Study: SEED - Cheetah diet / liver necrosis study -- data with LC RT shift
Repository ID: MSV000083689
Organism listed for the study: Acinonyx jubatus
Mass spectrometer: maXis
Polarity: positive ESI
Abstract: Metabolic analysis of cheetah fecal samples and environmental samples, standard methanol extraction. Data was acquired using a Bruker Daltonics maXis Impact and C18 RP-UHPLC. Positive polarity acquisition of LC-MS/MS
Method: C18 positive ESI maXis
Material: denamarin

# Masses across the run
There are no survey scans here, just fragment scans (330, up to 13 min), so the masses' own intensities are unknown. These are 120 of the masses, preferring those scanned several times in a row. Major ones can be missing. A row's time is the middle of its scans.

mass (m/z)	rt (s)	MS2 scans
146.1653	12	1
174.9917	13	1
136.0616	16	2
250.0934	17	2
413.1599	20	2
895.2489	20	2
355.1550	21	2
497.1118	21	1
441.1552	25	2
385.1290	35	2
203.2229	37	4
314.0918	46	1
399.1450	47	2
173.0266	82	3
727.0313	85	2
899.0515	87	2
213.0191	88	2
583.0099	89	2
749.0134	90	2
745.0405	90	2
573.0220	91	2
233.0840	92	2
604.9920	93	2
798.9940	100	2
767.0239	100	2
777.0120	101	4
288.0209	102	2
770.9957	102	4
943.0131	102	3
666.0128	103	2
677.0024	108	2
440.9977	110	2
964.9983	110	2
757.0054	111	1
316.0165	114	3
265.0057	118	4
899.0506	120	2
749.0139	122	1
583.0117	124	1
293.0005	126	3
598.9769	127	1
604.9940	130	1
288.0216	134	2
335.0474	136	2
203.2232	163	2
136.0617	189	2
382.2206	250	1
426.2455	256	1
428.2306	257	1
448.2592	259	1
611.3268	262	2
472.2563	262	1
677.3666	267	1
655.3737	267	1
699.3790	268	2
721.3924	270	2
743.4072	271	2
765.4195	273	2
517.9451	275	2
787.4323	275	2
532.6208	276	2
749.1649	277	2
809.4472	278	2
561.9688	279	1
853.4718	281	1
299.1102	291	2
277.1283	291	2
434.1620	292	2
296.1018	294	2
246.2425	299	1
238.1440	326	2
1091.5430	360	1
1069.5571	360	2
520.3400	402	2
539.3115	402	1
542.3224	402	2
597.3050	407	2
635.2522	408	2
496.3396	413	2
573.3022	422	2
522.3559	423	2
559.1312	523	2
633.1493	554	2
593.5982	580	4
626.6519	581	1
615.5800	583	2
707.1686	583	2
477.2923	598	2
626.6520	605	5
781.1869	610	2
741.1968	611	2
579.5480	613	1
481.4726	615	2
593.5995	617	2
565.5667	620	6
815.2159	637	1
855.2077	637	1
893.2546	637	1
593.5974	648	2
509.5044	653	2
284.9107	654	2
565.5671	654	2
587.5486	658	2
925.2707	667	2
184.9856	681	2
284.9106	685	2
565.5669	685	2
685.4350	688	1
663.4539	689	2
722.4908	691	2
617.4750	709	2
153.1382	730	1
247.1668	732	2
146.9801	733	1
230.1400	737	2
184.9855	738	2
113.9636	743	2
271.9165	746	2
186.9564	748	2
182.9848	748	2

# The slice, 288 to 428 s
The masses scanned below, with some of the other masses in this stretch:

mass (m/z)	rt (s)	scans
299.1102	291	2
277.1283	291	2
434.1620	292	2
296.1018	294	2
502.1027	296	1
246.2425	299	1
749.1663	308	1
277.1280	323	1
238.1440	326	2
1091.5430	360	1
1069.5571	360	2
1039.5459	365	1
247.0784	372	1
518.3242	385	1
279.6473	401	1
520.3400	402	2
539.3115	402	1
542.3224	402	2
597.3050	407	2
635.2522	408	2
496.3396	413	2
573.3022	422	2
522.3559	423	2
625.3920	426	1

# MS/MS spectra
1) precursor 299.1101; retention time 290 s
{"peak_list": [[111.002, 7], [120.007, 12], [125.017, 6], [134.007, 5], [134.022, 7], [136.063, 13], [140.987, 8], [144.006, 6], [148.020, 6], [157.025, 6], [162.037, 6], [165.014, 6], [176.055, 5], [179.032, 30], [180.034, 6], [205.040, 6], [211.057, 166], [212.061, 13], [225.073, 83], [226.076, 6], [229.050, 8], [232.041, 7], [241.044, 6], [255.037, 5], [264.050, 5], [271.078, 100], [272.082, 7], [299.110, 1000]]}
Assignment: Tentatively Triethyl citrate, CCOC(=O)CC(O)(CC(=O)OCC)C(=O)OCC (C12H20O7, [M+Na]+). A better scan would help confirm this.
Possible structures for C12H20O7 [M+Na]+ (probability):
- Triethyl citrate, CCOC(=O)CC(O)(CC(=O)OCC)C(=O)OCC (0.54)
- none of these (0.46)
Fragment ions:
- 179.032 = C7H8NaO4+ (loss of C5H12O3)
- 211.057 = C8H12NaO5+ (loss of C4H8O2)
- 225.073 = C9H14NaO5+ (loss of C3H6O2)
- 271.078 = C10H16NaO7+ (loss of C2H4)
- 299.110 = C12H20NaO7+ (precursor)

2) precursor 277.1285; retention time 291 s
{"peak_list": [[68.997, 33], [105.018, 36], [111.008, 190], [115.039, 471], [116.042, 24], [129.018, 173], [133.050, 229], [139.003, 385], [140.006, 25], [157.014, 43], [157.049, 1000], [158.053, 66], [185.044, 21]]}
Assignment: Comes out with scan 1, and the two masses fit one molecule, C12H20O7, as [M+Na]+ there and [M+H]+ here. Level 2: Triethyl citrate | C12H20O7 | [M+H]+ | C(=O)(CC(O)(CC(=O)OCC)C(=O)OCC)OCC.
Fragment ions:
- 68.997 = C3HO2+
- 105.018 = C3H5O4+ (loss of C9H16O3)
- 111.008 = C5H3O3+
- 115.039 = C5H7O3+ (loss of C7H14O4)
- 129.018 = C5H5O4+ (loss of C7H16O3)
- 133.050 = C5H9O4+ (loss of C7H12O3)
- 157.049 = C7H9O4+ (loss of C5H12O3)

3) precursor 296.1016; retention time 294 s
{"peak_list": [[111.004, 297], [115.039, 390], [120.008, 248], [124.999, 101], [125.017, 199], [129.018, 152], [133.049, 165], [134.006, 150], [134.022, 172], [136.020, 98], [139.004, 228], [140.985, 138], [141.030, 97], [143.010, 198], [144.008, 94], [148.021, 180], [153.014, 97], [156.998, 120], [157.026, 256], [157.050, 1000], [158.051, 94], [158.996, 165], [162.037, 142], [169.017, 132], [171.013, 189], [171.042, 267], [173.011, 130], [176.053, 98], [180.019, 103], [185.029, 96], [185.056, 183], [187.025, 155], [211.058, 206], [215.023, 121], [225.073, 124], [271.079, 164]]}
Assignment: Small ions: 157.050 C7H9O4+, 129.018 C5H5O4+, 115.039 C5H7O3+. No formula scored well. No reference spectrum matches.

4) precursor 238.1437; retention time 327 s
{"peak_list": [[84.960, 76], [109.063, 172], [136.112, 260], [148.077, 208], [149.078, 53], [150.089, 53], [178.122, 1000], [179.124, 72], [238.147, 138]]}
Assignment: C13H20NO3+; most likely C13H19NO3 as [M+H]+. No structure assigned. A better scan would help confirm this.
Fragment ions:
- 136.112 = C9H14N+ (loss of C4H6O3)
- 178.122 = C11H16NO+ (loss of C2H4O2)

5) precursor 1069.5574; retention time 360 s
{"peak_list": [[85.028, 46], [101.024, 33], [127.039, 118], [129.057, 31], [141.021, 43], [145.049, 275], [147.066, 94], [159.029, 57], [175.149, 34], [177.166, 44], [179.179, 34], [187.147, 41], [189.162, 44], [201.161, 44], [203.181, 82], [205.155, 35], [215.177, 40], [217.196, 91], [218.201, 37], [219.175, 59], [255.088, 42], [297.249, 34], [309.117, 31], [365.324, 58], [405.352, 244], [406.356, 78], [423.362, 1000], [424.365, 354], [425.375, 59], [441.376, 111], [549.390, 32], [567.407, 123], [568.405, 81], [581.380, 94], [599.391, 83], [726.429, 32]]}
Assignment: [M+H]+ of C54H84O21; probably Soyasaponin bg, CC1=C(O)C(=O)CC(OC2CC(C)(C)CC3C4=CCC5C6(C)CCC(OC7OC(C(=O)O)C(O)C(O)C7OC7OC(CO)C(O)C(O)C7OC7OC(C)C(O)C(O)C7O)C(C)(CO)C6CCC5(C)C4(C)CCC23C)O1 or a near isomer.
Fragment ions:
- 85.028 = C4H5O2+
- 127.039 = C6H7O3+
- 145.049 = C6H9O4+
- 147.066 = C6H11O4+
- 159.029 = C6H7O5+
- 217.196 = C16H25+
- 219.175 = C15H23O+
- 405.352 = C30H45+
- 423.362 = C30H47O+

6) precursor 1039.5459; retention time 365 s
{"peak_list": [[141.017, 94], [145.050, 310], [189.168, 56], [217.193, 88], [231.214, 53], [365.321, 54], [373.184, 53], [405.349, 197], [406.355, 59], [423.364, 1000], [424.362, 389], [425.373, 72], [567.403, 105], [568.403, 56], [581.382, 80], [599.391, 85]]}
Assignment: Tentative composition C53H83O20+. Another ion of the same compound would help confirm this.
Fragment ions:
- 145.050 = C6H9O4+
- 365.321 = C27H41+
- 423.364 = C30H47O+
- 581.382 = C36H53O6+

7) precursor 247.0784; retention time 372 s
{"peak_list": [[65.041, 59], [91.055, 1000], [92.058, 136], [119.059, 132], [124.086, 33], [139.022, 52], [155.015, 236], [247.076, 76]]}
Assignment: Small ions: 91.055 C7H7+. Often a marker: 91.055 (benzyl or tropylium); isomers are possible. Ranked ion formulas (unconfirmed): C14H15O2S+, score 0.22. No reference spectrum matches.

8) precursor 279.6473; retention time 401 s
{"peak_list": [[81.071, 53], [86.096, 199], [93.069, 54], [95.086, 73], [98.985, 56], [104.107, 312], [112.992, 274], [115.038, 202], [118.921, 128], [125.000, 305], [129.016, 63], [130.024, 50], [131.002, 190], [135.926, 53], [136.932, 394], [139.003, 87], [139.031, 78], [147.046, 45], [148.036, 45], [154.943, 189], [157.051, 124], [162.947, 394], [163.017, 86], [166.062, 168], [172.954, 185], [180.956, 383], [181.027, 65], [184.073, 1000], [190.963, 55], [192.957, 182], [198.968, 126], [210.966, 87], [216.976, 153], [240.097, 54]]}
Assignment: No formula scored well. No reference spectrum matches.

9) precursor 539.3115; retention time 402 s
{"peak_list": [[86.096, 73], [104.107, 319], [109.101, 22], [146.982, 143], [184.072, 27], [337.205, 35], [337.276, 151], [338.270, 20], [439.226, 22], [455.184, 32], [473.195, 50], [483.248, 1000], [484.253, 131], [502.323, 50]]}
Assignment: Precursor loses C4H8 to 483.248. Small ions: 104.107 C5H14NO+, 86.096 C5H12N+. Often a marker: 104.107 (choline); isomers are possible. No formula scored well. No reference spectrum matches.

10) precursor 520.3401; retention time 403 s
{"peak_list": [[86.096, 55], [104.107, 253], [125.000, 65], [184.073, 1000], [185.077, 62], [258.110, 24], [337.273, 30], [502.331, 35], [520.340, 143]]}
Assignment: [M+H]+ of LPC 18:2, C26H50NO7P (rule-based lipid annotation).
Fragment ions:
- 86.096 = C5H12N+
- 104.107 = C5H14NO+
- 125.000 = C2H6O4P+
- 184.073 = C5H15NO4P+
- 520.340 = C26H51NO7P+ (precursor)

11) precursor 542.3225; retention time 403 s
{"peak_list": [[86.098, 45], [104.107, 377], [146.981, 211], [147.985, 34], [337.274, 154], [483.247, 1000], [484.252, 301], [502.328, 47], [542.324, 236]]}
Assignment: Appears at about the same time as scan 10, and the two masses fit one molecule, C26H50NO7P, as [M+H]+ there and [M+Na]+ here. The ion is then C26H50NNaO7P+.
Fragment ions:
- 104.107 = C5H14NO+
- 146.981 = C2H5NaO4P+
- 337.274 = C21H37O3+
- 483.247 = C23H41NaO7P+ (loss of C3H9N)
- 542.324 = C26H50NNaO7P+ (precursor)

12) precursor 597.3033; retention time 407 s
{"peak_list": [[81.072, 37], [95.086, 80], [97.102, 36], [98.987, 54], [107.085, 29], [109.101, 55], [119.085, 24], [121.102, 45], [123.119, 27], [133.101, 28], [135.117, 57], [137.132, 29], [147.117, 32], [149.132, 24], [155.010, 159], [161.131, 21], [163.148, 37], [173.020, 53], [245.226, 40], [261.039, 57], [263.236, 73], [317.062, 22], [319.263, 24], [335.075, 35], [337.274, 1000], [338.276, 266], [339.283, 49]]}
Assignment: A weak lead: LPI 18:2, C27H49O12P, [M+H]+.
Fragment ions:
- 95.086 = C7H11+
- 109.101 = C8H13+
- 135.117 = C10H15+
- 155.010 = C3H8O5P+
- 173.020 = C3H10O6P+
- 245.226 = C18H29+
- 261.039 = C13H9O6+
- 337.274 = C21H37O3+

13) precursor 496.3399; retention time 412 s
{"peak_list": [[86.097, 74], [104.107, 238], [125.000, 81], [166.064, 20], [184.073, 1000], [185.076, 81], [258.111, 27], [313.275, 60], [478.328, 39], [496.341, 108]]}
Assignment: Level 3: LPC 16:0 | C24H50NO7P | [M+H]+.
Fragment ions:
- 86.097 = C5H12N+
- 104.107 = C5H14NO+
- 125.000 = C2H6O4P+
- 184.073 = C5H15NO4P+
- 313.275 = C19H37O3+ (loss of C5H14NO4P)
- 496.341 = C24H51NO7P+ (precursor)

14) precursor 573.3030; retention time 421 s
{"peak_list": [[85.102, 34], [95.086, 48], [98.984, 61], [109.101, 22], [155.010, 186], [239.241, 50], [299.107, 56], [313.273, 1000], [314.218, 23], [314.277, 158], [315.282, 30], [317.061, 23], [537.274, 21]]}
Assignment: Probably LPI 16:0, C25H49O12P, as [M+H]+.
Fragment ions:
- 95.086 = C7H11+
- 98.984 = H4O4P+
- 155.010 = C3H8O5P+
- 313.273 = C19H37O3+

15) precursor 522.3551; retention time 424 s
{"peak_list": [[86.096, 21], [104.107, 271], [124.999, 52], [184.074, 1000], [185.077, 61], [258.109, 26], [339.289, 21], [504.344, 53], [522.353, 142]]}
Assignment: Fragments are those of a lysophosphatidylcholine. Mass fits LPC 18:1, C26H52NO7P, as [M+H]+.
Fragment ions:
- 104.107 = C5H14NO+
- 124.999 = C2H6O4P+
- 184.074 = C5H15NO4P+
- 504.344 = C26H51NO6P+ (loss of H2O)
- 522.353 = C26H53NO7P+ (precursor)

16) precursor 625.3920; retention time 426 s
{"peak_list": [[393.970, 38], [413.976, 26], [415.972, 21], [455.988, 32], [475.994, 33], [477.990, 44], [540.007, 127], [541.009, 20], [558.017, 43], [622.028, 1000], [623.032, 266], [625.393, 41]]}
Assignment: Tentative composition C34H57O10+. This spectrum alone may not be enough to confirm it. Some main peaks are unassigned, so the spectrum may be mixed.

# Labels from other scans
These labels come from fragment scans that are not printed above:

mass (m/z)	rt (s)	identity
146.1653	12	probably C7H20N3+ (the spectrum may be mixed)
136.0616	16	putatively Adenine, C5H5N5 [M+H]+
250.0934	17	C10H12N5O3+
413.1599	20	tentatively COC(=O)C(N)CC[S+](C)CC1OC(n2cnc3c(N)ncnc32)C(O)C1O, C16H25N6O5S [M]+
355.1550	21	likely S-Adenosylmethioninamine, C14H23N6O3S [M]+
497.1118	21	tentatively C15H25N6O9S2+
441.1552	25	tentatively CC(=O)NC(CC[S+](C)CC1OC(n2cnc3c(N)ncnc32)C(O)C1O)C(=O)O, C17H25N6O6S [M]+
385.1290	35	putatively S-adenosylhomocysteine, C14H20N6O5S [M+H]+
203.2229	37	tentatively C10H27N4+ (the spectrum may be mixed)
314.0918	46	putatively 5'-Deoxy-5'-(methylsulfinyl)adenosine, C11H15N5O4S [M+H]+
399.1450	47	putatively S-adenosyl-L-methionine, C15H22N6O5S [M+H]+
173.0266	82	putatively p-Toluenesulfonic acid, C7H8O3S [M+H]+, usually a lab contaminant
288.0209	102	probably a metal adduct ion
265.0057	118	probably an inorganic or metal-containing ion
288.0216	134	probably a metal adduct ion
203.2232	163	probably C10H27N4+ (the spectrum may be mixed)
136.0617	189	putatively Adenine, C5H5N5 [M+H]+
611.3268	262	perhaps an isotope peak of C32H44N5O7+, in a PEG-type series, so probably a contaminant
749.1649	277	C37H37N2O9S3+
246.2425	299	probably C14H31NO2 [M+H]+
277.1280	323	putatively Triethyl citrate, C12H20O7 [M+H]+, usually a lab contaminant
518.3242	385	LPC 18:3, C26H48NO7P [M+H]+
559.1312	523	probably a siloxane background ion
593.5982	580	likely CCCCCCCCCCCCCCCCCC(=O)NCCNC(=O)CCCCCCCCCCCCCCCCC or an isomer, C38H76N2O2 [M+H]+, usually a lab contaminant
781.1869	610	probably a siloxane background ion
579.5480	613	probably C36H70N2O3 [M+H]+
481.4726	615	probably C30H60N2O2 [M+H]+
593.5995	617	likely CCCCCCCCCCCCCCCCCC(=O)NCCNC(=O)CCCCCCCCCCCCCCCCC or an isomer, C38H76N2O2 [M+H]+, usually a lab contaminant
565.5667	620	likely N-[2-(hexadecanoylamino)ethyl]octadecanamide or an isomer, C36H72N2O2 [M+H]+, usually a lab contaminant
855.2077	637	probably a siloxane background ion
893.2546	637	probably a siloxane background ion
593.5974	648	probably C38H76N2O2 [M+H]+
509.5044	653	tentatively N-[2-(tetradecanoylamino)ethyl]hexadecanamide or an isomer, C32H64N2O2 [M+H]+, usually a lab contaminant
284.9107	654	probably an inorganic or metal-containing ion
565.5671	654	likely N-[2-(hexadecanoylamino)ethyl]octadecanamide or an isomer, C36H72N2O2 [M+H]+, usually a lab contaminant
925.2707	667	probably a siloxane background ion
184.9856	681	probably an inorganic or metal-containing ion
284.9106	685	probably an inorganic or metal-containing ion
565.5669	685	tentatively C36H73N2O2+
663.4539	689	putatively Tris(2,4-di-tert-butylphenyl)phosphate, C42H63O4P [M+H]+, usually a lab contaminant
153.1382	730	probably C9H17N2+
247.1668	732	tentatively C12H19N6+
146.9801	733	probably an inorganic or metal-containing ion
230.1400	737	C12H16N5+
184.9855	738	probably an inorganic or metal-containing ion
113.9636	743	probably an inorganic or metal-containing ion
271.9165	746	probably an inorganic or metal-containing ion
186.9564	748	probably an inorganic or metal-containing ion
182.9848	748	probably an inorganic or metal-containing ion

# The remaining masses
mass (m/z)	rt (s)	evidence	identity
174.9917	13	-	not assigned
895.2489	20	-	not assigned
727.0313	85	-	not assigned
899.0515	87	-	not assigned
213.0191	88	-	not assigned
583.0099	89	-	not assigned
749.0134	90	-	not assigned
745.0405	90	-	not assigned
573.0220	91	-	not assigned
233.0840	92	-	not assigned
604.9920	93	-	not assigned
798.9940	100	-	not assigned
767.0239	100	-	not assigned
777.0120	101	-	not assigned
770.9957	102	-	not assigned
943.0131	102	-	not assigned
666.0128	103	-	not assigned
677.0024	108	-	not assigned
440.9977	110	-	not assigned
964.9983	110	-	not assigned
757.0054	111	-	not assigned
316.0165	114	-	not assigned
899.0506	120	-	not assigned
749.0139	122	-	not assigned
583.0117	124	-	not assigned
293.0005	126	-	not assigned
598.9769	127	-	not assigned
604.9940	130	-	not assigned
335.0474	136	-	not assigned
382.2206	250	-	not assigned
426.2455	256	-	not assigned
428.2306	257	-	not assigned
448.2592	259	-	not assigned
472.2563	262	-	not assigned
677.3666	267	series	probably an ethoxylated polymer, one of a series 44.026 Da apart in neutral mass
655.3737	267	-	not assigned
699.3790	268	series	probably an ethoxylated polymer, one of a series 44.026 Da apart in neutral mass
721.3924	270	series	probably an ethoxylated polymer, one of a series 44.026 Da apart in neutral mass
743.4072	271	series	probably an ethoxylated polymer, one of a series 44.026 Da apart in neutral mass
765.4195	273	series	probably an ethoxylated polymer, one of a series 44.026 Da apart in neutral mass
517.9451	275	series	probably an ethoxylated polymer, one of a series 44.026 Da apart in neutral mass
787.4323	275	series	probably an ethoxylated polymer, one of a series 44.026 Da apart in neutral mass
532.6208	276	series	probably an ethoxylated polymer, one of a series 44.026 Da apart in neutral mass
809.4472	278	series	probably an ethoxylated polymer, one of a series 44.026 Da apart in neutral mass
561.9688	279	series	probably an ethoxylated polymer, one of a series 44.026 Da apart in neutral mass
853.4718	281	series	probably an ethoxylated polymer, one of a series 44.026 Da apart in neutral mass
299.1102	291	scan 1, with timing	probably [M+Na]+ of the molecule that gives 277.1283 (putatively Triethyl citrate), usually a lab contaminant
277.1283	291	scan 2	putatively Triethyl citrate, C12H20O7 [M+H]+, usually a lab contaminant
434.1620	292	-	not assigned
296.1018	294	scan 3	not assigned
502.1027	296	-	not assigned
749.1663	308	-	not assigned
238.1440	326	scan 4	probably C13H19NO3 [M+H]+
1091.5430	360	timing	probably [M+Na]+ of the molecule that gives 1069.5571 (likely Soyasaponin bg or an isomer)
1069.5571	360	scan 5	likely Soyasaponin bg or an isomer, C54H84O21 [M+H]+
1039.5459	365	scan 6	tentatively C53H83O20+
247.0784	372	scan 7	not assigned
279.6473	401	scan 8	not assigned
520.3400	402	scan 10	LPC 18:2, C26H50NO7P [M+H]+
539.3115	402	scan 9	not assigned
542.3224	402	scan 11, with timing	probably [M+Na]+ of the molecule that gives 520.3400 (LPC 18:2)
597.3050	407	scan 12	tentatively LPI 18:2, C27H49O12P [M+H]+
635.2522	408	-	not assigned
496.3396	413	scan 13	LPC 16:0, C24H50NO7P [M+H]+
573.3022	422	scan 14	likely LPI 16:0, C25H49O12P [M+H]+
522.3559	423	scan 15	LPC 18:1, C26H52NO7P [M+H]+
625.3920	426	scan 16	tentatively C34H57O10+ (the spectrum may be mixed)
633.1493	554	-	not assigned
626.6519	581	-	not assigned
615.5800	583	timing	probably [M+Na]+ of the molecule that gives 593.5982 (C38H76N2O2), usually a lab contaminant
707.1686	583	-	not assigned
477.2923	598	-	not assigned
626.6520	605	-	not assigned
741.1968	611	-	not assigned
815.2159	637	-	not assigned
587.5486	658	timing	probably [M+Na]+ of the molecule that gives 565.5671 (likely N-[2-(hexadecanoylamino)ethyl]octadecanamide or an isomer), usually a lab contaminant
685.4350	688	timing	probably [M+Na]+ of the molecule that gives 663.4539 (putatively Tris(2,4-di-tert-butylphenyl)phosphate), usually a lab contaminant
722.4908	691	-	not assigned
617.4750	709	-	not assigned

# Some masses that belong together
- At 291 s, 2 masses probably come from one molecule, putatively Triethyl citrate (C12H20O7), usually a lab contaminant: 277.1283 [M+H]+ and 299.1102 [M+Na]+.
- At 360 s, 2 masses probably come from one molecule, likely Soyasaponin bg or an isomer (C54H84O21): 1069.5571 [M+H]+ and 1091.5430 [M+Na]+.
- At 402 s, 2 masses probably come from one molecule, LPC 18:2 (C26H50NO7P): 520.3400 [M+H]+ and 542.3224 [M+Na]+.
- At 580 s, 2 masses probably come from one molecule, likely CCCCCCCCCCCCCCCCCC(=O)NCCNC(=O)CCCCCCCCCCCCCCCCC or an isomer (C38H76N2O2), usually a lab contaminant: 593.5982 [M+H]+ and 615.5800 [M+Na]+.
- At 654 s, 2 masses probably come from one molecule, likely N-[2-(hexadecanoylamino)ethyl]octadecanamide or an isomer (C36H72N2O2), usually a lab contaminant: 565.5671 [M+H]+ and 587.5486 [M+Na]+.
- At 689 s, 2 masses probably come from one molecule, putatively Tris(2,4-di-tert-butylphenyl)phosphate (C42H63O4P), usually a lab contaminant: 663.4539 [M+H]+ and 685.4350 [M+Na]+.